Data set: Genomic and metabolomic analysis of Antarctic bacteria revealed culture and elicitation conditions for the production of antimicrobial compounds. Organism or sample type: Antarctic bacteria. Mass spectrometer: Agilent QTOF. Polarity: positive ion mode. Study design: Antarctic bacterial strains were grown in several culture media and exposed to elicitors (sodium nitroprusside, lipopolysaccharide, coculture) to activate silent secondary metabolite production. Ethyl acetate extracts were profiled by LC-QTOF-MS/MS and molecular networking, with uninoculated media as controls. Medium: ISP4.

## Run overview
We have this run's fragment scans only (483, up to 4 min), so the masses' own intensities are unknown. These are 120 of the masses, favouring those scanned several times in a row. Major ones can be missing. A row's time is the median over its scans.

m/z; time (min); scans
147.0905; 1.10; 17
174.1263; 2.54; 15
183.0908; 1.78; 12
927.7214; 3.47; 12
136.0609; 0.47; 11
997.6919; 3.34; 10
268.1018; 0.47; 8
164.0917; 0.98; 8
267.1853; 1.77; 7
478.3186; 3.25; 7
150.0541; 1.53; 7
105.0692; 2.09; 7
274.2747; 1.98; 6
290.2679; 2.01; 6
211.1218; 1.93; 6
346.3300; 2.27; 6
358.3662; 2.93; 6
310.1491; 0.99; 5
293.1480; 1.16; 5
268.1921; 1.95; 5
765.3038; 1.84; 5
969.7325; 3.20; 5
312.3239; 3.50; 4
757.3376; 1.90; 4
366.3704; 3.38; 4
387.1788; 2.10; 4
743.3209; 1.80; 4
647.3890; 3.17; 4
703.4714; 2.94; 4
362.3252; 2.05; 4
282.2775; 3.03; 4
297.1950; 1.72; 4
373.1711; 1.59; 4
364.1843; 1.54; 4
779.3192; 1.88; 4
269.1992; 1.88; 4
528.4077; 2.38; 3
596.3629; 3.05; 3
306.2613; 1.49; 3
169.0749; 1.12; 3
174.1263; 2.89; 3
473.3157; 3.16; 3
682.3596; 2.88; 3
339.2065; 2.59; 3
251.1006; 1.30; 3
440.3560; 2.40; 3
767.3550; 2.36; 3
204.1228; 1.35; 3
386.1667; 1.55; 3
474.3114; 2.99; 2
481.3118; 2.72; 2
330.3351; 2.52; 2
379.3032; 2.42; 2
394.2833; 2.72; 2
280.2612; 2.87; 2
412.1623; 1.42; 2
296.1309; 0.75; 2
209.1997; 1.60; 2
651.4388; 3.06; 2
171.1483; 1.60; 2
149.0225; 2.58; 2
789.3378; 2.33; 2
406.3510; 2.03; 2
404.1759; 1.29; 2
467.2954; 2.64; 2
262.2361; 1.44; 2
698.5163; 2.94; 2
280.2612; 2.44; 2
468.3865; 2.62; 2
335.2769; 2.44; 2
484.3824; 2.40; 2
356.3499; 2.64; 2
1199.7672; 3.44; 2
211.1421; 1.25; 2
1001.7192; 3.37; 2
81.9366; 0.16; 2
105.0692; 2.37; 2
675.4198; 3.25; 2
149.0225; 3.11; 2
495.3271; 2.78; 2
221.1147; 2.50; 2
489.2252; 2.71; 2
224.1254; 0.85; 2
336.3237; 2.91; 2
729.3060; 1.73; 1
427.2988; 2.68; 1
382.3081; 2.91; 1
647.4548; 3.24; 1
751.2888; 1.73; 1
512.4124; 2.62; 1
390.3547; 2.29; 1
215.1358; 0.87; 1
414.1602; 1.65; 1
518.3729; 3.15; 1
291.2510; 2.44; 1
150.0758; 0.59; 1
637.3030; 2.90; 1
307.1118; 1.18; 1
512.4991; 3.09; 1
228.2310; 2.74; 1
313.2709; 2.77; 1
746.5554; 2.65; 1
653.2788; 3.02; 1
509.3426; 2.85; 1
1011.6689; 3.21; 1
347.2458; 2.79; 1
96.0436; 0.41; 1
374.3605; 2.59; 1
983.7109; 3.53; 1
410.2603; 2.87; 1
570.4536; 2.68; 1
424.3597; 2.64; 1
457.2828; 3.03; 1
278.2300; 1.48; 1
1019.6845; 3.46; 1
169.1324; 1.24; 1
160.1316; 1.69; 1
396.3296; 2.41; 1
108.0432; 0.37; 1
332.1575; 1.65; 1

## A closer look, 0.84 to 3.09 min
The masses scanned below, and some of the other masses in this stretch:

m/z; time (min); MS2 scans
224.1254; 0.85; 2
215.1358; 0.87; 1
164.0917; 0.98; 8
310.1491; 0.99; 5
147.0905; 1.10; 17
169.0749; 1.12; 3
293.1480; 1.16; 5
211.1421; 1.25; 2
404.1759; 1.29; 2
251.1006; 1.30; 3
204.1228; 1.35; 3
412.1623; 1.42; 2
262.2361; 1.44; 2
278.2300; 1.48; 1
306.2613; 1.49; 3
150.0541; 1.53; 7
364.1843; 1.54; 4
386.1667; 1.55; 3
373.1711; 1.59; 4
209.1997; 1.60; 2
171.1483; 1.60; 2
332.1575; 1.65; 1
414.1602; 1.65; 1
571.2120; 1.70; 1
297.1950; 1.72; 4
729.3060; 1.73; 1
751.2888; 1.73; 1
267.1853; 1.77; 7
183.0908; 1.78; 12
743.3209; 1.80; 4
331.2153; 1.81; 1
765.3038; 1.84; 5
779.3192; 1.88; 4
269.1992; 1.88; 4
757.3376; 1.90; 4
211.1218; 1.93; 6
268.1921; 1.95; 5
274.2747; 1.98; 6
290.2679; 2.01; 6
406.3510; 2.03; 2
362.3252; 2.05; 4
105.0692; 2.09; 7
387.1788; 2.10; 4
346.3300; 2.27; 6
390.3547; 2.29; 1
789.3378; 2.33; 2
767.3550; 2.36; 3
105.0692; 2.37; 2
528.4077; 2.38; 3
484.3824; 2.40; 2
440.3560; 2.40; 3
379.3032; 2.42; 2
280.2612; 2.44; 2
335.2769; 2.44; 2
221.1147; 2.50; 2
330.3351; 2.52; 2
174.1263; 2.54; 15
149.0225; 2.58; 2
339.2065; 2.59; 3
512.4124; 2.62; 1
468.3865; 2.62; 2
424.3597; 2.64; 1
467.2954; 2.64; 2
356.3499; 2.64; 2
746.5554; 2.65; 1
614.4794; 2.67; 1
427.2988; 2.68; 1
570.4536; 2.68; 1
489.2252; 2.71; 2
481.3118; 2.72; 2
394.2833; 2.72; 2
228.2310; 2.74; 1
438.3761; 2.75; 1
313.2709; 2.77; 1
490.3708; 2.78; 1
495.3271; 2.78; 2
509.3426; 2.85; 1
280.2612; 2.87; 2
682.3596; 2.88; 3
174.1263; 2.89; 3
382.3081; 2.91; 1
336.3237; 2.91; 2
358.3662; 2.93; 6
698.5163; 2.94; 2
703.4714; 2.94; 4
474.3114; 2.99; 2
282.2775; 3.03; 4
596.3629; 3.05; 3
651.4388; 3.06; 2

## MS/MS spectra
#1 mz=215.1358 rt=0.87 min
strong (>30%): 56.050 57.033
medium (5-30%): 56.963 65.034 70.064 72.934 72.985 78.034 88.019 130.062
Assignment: Small ions: 70.064 C4H8N+. Formula: undetermined. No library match.

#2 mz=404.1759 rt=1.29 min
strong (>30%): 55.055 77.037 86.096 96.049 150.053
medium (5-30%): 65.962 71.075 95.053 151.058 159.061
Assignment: Small ions: 86.096 C5H12N+, 55.055 C4H7+. Formula: undetermined. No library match.

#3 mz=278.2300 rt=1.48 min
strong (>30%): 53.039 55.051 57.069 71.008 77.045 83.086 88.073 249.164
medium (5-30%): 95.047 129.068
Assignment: Small ions: 57.069 C4H9+, 53.039 C4H5+. Formula: undetermined. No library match.

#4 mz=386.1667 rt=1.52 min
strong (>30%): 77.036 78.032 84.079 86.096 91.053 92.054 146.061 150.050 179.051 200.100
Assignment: Small ions: 86.096 C5H12N+, 84.079 C5H10N+. Formula: undetermined. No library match.

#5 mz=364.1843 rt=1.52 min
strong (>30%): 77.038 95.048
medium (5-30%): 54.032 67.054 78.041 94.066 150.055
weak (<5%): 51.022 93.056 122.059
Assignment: Small ions: 94.066 C6H8N+, 54.032 C3H4N+. Tentative formulas, best first: C18H26N3O5+, score 0.20. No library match.

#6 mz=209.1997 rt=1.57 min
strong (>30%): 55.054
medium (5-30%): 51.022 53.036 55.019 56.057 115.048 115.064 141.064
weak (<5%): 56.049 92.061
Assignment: Composition C13H25N2+; not identified further. This scan alone may not settle the call. Confidence 0.96.
Ranked candidates for C13H24N2 [M+H]+:
N,N'-dicyclohexylmethanimidamide, C(=NC1CCCCC1)NC1CCCCC1, p=0.13
none of these, p=0.87
Peak assignments:
55.054 C4H7+
51.022 C4H3+

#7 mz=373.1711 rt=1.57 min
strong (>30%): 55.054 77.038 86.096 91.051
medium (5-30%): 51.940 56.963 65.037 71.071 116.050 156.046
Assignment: Small ions: 86.096 C5H12N+, 55.054 C4H7+. Formula: undetermined. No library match.

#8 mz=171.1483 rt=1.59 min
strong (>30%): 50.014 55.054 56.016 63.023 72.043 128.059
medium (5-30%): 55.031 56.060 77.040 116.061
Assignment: Best ion formula, uncertain: C9H19N2O+. Some main peaks are unassigned, so the spectrum may be mixed.

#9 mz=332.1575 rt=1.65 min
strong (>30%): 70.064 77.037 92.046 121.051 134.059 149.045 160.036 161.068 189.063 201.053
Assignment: Small ions: 70.064 C4H8N+. Formula: undetermined. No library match.

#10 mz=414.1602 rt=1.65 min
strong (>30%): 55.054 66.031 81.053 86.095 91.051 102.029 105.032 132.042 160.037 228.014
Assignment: Small ions: 86.095 C5H12N+, 55.054 C4H7+. Formula: undetermined. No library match.

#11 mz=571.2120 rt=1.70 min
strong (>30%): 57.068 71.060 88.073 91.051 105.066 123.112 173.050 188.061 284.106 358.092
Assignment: Small ions: 71.060 C3H7N2+, 57.068 C4H9+. Formula: undetermined. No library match.

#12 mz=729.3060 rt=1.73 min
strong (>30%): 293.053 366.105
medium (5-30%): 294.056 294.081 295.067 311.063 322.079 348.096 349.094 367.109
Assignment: Likely formula C34H44N6O12 ([M+H]+, ion C34H45N6O12+). Confidence 0.80.
Ranked candidates for C34H44N6O12 [M+H]+:
Cc1c2oc3c(C)ccc(C(=O)NC(C(=O)NC(C(=O)O)C(C)C)C(C)O)c3nc-2c(C(=O)NC(C(=O)NC(C(=O)O)C(C)C)C(C)O)c(N)c1=O, p=0.48
none of these, p=0.52

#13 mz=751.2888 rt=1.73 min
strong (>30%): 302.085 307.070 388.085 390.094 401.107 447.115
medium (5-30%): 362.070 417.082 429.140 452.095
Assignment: Appears at about the same time as scan 12, and together they fit one molecule, C34H44N6O12, as [M+H]+ there and [M+Na]+ here. So this ion is probably C34H44N6NaO12+.

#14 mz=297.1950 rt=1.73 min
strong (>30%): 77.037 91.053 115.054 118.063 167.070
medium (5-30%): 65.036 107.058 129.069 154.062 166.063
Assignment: Likely formula C19H24N2O ([M+H]+, ion C19H25N2O+). Confidence 0.87.
Peak assignments:
166.063 C12H8N+
129.069 C10H9+
115.054 C9H7+
91.053 C7H7+
77.037 C6H5+

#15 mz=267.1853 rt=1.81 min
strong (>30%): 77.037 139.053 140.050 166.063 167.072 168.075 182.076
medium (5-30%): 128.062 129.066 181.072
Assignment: Probably not a sample metabolite as such: calcium adduct ion, CaC14H29NO+. Confidence 0.55.

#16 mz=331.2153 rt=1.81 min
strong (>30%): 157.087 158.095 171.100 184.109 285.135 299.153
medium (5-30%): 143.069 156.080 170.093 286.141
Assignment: Tentatively CN1C(=CC2=[N+](C)c3ccccc3C2(C)C)C(C)(C)c2ccccc21 (C23H27N2, [M]+). Some main peaks are unassigned, so the spectrum may be mixed.

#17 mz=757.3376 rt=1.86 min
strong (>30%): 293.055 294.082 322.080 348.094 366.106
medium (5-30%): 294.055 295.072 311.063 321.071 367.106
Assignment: Best ion formula, uncertain: C36H49N6O12+. Confidence 0.83.

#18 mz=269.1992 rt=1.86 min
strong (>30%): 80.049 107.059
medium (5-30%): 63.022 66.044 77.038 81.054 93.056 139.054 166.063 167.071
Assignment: Likely 6PPD, CC(C)CC(C)Nc1ccc(Nc2ccccc2)cc1 (C18H24N2, [M+H]+). Confidence 0.87.
Ranked candidates for C18H24N2 [M+H]+:
6PPD, CC(C)CC(C)Nc1ccc(Nc2ccccc2)cc1, p=0.87
4-N-hexan-2-yl-1-N-phenylbenzene-1,4-diamine, CCCCC(C)Nc1ccc(Nc2ccccc2)cc1, p=0.04
none of these, p=0.09
Peak assignments:
139.054 C11H7+
107.059 C6H7N2+
80.049 C5H6N+
77.038 C6H5+ phenyl
63.022 C5H3+

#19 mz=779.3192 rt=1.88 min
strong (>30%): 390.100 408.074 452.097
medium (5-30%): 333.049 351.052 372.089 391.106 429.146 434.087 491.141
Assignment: Likely formula C36H48N6O12 ([M+Na]+, ion C36H48N6NaO12+). Another ion of the same compound would help confirm this. Confidence 0.78.

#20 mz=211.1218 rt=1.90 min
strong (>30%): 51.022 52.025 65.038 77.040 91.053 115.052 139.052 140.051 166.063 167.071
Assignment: Composition C14H15N2+; not identified further. This scan alone may not settle the call. Some main peaks are unassigned, so the spectrum may be mixed.

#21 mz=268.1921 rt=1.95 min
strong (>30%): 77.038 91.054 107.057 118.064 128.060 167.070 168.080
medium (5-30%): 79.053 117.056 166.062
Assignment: Small ions: 91.054 C7H7+. Formula: undetermined. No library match.

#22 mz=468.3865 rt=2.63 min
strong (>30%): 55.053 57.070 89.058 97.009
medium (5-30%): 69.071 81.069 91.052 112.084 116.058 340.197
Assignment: Best ion formula, uncertain: C24H54NO7+. This scan alone may not settle the call. Some main peaks are unassigned, so the spectrum may be mixed.

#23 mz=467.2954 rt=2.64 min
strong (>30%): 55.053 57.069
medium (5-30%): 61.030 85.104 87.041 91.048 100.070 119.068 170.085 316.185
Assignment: Small ions: 119.068 C5H11O3+, 57.069 C4H9+, 55.053 C4H7+. Formula: undetermined. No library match.

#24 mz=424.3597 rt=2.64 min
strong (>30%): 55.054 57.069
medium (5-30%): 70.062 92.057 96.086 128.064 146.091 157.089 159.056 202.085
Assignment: Best ion formula, uncertain: C22H50NO6+. This scan alone may not settle the call.

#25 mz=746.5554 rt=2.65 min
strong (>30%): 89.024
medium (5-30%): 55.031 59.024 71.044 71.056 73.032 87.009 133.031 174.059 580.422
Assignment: Small ions: 87.009 C3H3O3+. Formula: undetermined. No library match.

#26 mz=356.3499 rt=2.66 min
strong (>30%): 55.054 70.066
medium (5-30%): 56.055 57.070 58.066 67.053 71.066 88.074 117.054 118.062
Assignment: Likely formula C22H45NO2 ([M+H]+, ion C22H46NO2+). Confidence 0.71.
Peak assignments:
88.074 C4H10NO+
70.066 C4H8N+
67.053 C5H7+
58.066 C3H8N+
57.070 C4H9+
55.054 C4H7+

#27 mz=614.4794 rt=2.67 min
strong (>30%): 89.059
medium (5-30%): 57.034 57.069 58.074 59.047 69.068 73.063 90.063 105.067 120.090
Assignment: Best ion formula, uncertain: C31H68NO10+. This scan alone may not settle the call. Confidence 0.73.
Ranked candidates for C31H64O10 [M+NH4]+:
CCCCCCCCCCCCCOCCOCCOCCOCCOCCOCCOCCOCCOCCO, p=0.27
none of these, p=0.73
Peak assignments:
89.059 C4H9O2+
73.063 C4H9O+
69.068 C5H9+
59.047 C3H7O+
57.069 C4H9+
57.034 C3H5O+

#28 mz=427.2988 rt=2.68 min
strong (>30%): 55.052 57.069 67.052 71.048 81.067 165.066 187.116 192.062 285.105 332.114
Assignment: Small ions: 57.069 C4H9+, 55.052 C4H7+. Formula: undetermined. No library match.

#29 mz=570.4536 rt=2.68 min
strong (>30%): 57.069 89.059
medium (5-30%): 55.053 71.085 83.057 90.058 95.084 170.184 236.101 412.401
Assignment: Likely formula C29H60O9 ([M+NH4]+, ion C29H64NO9+). This scan alone may not settle the call. Confidence 0.90.
Peak assignments:
95.084 C7H11+
89.059 C4H9O2+
71.085 C5H11+
57.069 C4H9+
55.053 C4H7+

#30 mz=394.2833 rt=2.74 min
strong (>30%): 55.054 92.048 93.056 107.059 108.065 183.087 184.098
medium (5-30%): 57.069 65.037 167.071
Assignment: Small ions: 108.065 C3H10NO3+, 57.069 C4H9+, 55.054 C4H7+. Formula: undetermined. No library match.

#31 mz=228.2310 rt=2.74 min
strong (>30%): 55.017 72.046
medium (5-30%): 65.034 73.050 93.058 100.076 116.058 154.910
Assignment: Likely formula C14H29NO ([M+H]+, ion C14H30NO+). This scan alone may not settle the call. Confidence 0.77.
Peak assignments:
100.076 C5H10NO+
72.046 C3H6NO+
55.017 C3H3O+

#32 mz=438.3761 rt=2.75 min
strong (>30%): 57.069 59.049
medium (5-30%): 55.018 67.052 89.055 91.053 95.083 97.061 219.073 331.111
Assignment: Likely formula C23H48O6 ([M+NH4]+, ion C23H52NO6+). Confidence 0.79. Likely class: Organooxygen compounds. This scan alone may not settle the call.
Ranked candidates for C23H48O6 [M+NH4]+:
2-[2-[2-[2-(2-tridecoxyethoxy)ethoxy]ethoxy]ethoxy]ethanol, CCCCCCCCCCCCCOCCOCCOCCOCCOCCO, p=0.21
none of these, p=0.79
Peak assignments:
91.053 C7H7+
59.049 C3H7O+
57.069 C4H9+
55.018 C3H3O+

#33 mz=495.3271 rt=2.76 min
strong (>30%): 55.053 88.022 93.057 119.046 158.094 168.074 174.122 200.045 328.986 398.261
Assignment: Best ion formula, uncertain: C28H47O7+. This scan alone may not settle the call. Some main peaks are unassigned, so the spectrum may be mixed.

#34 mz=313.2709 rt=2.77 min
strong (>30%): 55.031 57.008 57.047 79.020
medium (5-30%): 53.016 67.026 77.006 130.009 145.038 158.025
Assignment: Best ion formula, uncertain: C19H37O3+. This scan alone may not settle the call. Some main peaks are unassigned, so the spectrum may be mixed.

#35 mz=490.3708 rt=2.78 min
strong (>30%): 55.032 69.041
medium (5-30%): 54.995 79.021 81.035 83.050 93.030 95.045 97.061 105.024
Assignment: Small ions: 83.050 C5H7O+. Formula: undetermined. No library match.

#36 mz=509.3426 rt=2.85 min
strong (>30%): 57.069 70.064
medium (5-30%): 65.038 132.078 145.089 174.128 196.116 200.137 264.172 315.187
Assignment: Best ion formula, uncertain: C33H46N2NaO+. Another ion of the same compound would help confirm this. Confidence 0.64.
Peak assignments:
315.187 C22H23N2+
174.128 C12H16N+
132.078 C7H11NNa+
70.064 C4H8N+
65.038 C5H5+
57.069 C4H9+

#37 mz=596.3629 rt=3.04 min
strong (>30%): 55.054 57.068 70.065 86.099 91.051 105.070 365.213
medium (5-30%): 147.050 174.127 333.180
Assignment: Small ions: 105.070 C8H9+, 70.065 C4H8N+, 55.054 C4H7+. Formula: undetermined. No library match.

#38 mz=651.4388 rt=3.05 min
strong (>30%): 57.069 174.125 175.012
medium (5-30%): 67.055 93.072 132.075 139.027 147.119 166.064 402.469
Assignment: Small ions: 67.055 C5H7+, 57.069 C4H9+. Formula: undetermined. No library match.

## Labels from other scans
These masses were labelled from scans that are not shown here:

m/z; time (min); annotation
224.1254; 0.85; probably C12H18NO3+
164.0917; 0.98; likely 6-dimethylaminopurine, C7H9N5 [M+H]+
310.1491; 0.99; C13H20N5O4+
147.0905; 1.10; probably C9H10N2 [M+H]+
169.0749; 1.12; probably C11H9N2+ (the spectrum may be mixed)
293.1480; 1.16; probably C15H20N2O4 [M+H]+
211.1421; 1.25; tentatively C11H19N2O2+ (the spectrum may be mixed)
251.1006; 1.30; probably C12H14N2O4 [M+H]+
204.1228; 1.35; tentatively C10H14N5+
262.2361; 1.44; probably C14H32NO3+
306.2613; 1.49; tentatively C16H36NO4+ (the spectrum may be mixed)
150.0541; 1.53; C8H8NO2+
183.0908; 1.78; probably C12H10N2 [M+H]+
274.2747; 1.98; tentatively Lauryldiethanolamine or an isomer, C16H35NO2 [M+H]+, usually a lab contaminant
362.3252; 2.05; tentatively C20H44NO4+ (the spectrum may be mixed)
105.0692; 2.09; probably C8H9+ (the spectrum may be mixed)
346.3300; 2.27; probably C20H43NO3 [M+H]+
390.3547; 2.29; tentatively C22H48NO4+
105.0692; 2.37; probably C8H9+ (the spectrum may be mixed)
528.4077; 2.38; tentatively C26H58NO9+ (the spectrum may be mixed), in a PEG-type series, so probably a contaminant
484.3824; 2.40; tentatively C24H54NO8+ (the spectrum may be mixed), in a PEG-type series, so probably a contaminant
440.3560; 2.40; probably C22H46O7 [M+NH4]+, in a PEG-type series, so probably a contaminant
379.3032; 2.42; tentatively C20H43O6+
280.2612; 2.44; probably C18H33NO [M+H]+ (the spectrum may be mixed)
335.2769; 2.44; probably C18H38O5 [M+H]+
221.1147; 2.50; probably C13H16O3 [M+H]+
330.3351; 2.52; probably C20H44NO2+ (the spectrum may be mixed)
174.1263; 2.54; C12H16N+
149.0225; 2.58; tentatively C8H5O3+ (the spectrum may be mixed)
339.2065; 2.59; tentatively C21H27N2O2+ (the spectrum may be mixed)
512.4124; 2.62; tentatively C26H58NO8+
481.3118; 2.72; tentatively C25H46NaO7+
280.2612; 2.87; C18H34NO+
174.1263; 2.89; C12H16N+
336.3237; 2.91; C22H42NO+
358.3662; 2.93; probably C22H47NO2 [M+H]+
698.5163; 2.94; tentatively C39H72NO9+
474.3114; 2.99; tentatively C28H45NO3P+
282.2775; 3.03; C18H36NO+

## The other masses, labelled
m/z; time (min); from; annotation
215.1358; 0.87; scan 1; unknown
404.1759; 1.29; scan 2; unknown
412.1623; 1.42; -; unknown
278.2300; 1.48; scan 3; unknown
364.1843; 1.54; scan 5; unknown
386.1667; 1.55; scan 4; unknown
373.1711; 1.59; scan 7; unknown
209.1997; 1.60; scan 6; probably C13H25N2+
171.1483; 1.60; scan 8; tentatively C9H19N2O+ (the spectrum may be mixed)
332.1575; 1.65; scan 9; unknown
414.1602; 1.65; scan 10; unknown
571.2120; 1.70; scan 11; unknown
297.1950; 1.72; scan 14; probably C19H24N2O [M+H]+
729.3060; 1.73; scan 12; probably C34H44N6O12 [M+H]+
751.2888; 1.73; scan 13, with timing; probably [M+Na]+ of the molecule that gives 729.3060 (C34H44N6O12)
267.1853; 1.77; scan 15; probably a calcium adduct ion
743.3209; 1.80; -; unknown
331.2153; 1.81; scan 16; tentatively CN1C(=CC2=[N+](C)c3ccccc3C2(C)C)C(C)(C)c2ccccc21, C23H27N2 [M]+ (the spectrum may be mixed), usually a lab contaminant
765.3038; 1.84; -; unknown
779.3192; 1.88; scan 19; probably C36H48N6O12 [M+Na]+
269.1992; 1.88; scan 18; likely 6PPD, C18H24N2 [M+H]+, usually a lab contaminant
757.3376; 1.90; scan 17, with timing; probably [M+H]+ of the molecule that gives 779.3192 (C36H48N6O12)
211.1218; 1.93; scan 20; probably C14H15N2+ (the spectrum may be mixed)
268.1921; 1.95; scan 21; unknown
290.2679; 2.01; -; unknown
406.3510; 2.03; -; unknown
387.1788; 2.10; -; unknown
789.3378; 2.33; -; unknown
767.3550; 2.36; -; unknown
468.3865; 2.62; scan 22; tentatively C24H54NO7+ (the spectrum may be mixed)
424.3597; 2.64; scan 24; tentatively C22H50NO6+
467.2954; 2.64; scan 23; unknown
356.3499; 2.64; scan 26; probably C22H45NO2 [M+H]+
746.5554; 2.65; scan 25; unknown
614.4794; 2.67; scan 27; tentatively C31H68NO10+
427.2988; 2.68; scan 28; unknown
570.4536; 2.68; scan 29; probably C29H60O9 [M+NH4]+
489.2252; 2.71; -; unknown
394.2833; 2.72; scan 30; unknown
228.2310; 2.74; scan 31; probably C14H29NO [M+H]+
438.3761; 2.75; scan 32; probably C23H48O6 [M+NH4]+
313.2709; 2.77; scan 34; tentatively C19H37O3+ (the spectrum may be mixed)
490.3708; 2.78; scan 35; unknown
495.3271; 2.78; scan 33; tentatively C28H47O7+ (the spectrum may be mixed)
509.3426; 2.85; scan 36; tentatively C33H46N2NaO+
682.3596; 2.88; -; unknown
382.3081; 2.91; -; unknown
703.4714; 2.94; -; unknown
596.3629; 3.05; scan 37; unknown
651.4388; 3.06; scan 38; unknown

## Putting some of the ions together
- At 1.73 min, 2 masses probably come from one molecule, C34H44N6O12: 729.3060 [M+H]+ and 751.2888 [M+Na]+.
- At 1.88 min, 2 masses probably come from one molecule, C36H48N6O12: 779.3192 [M+Na]+ and 757.3376 [M+H]+.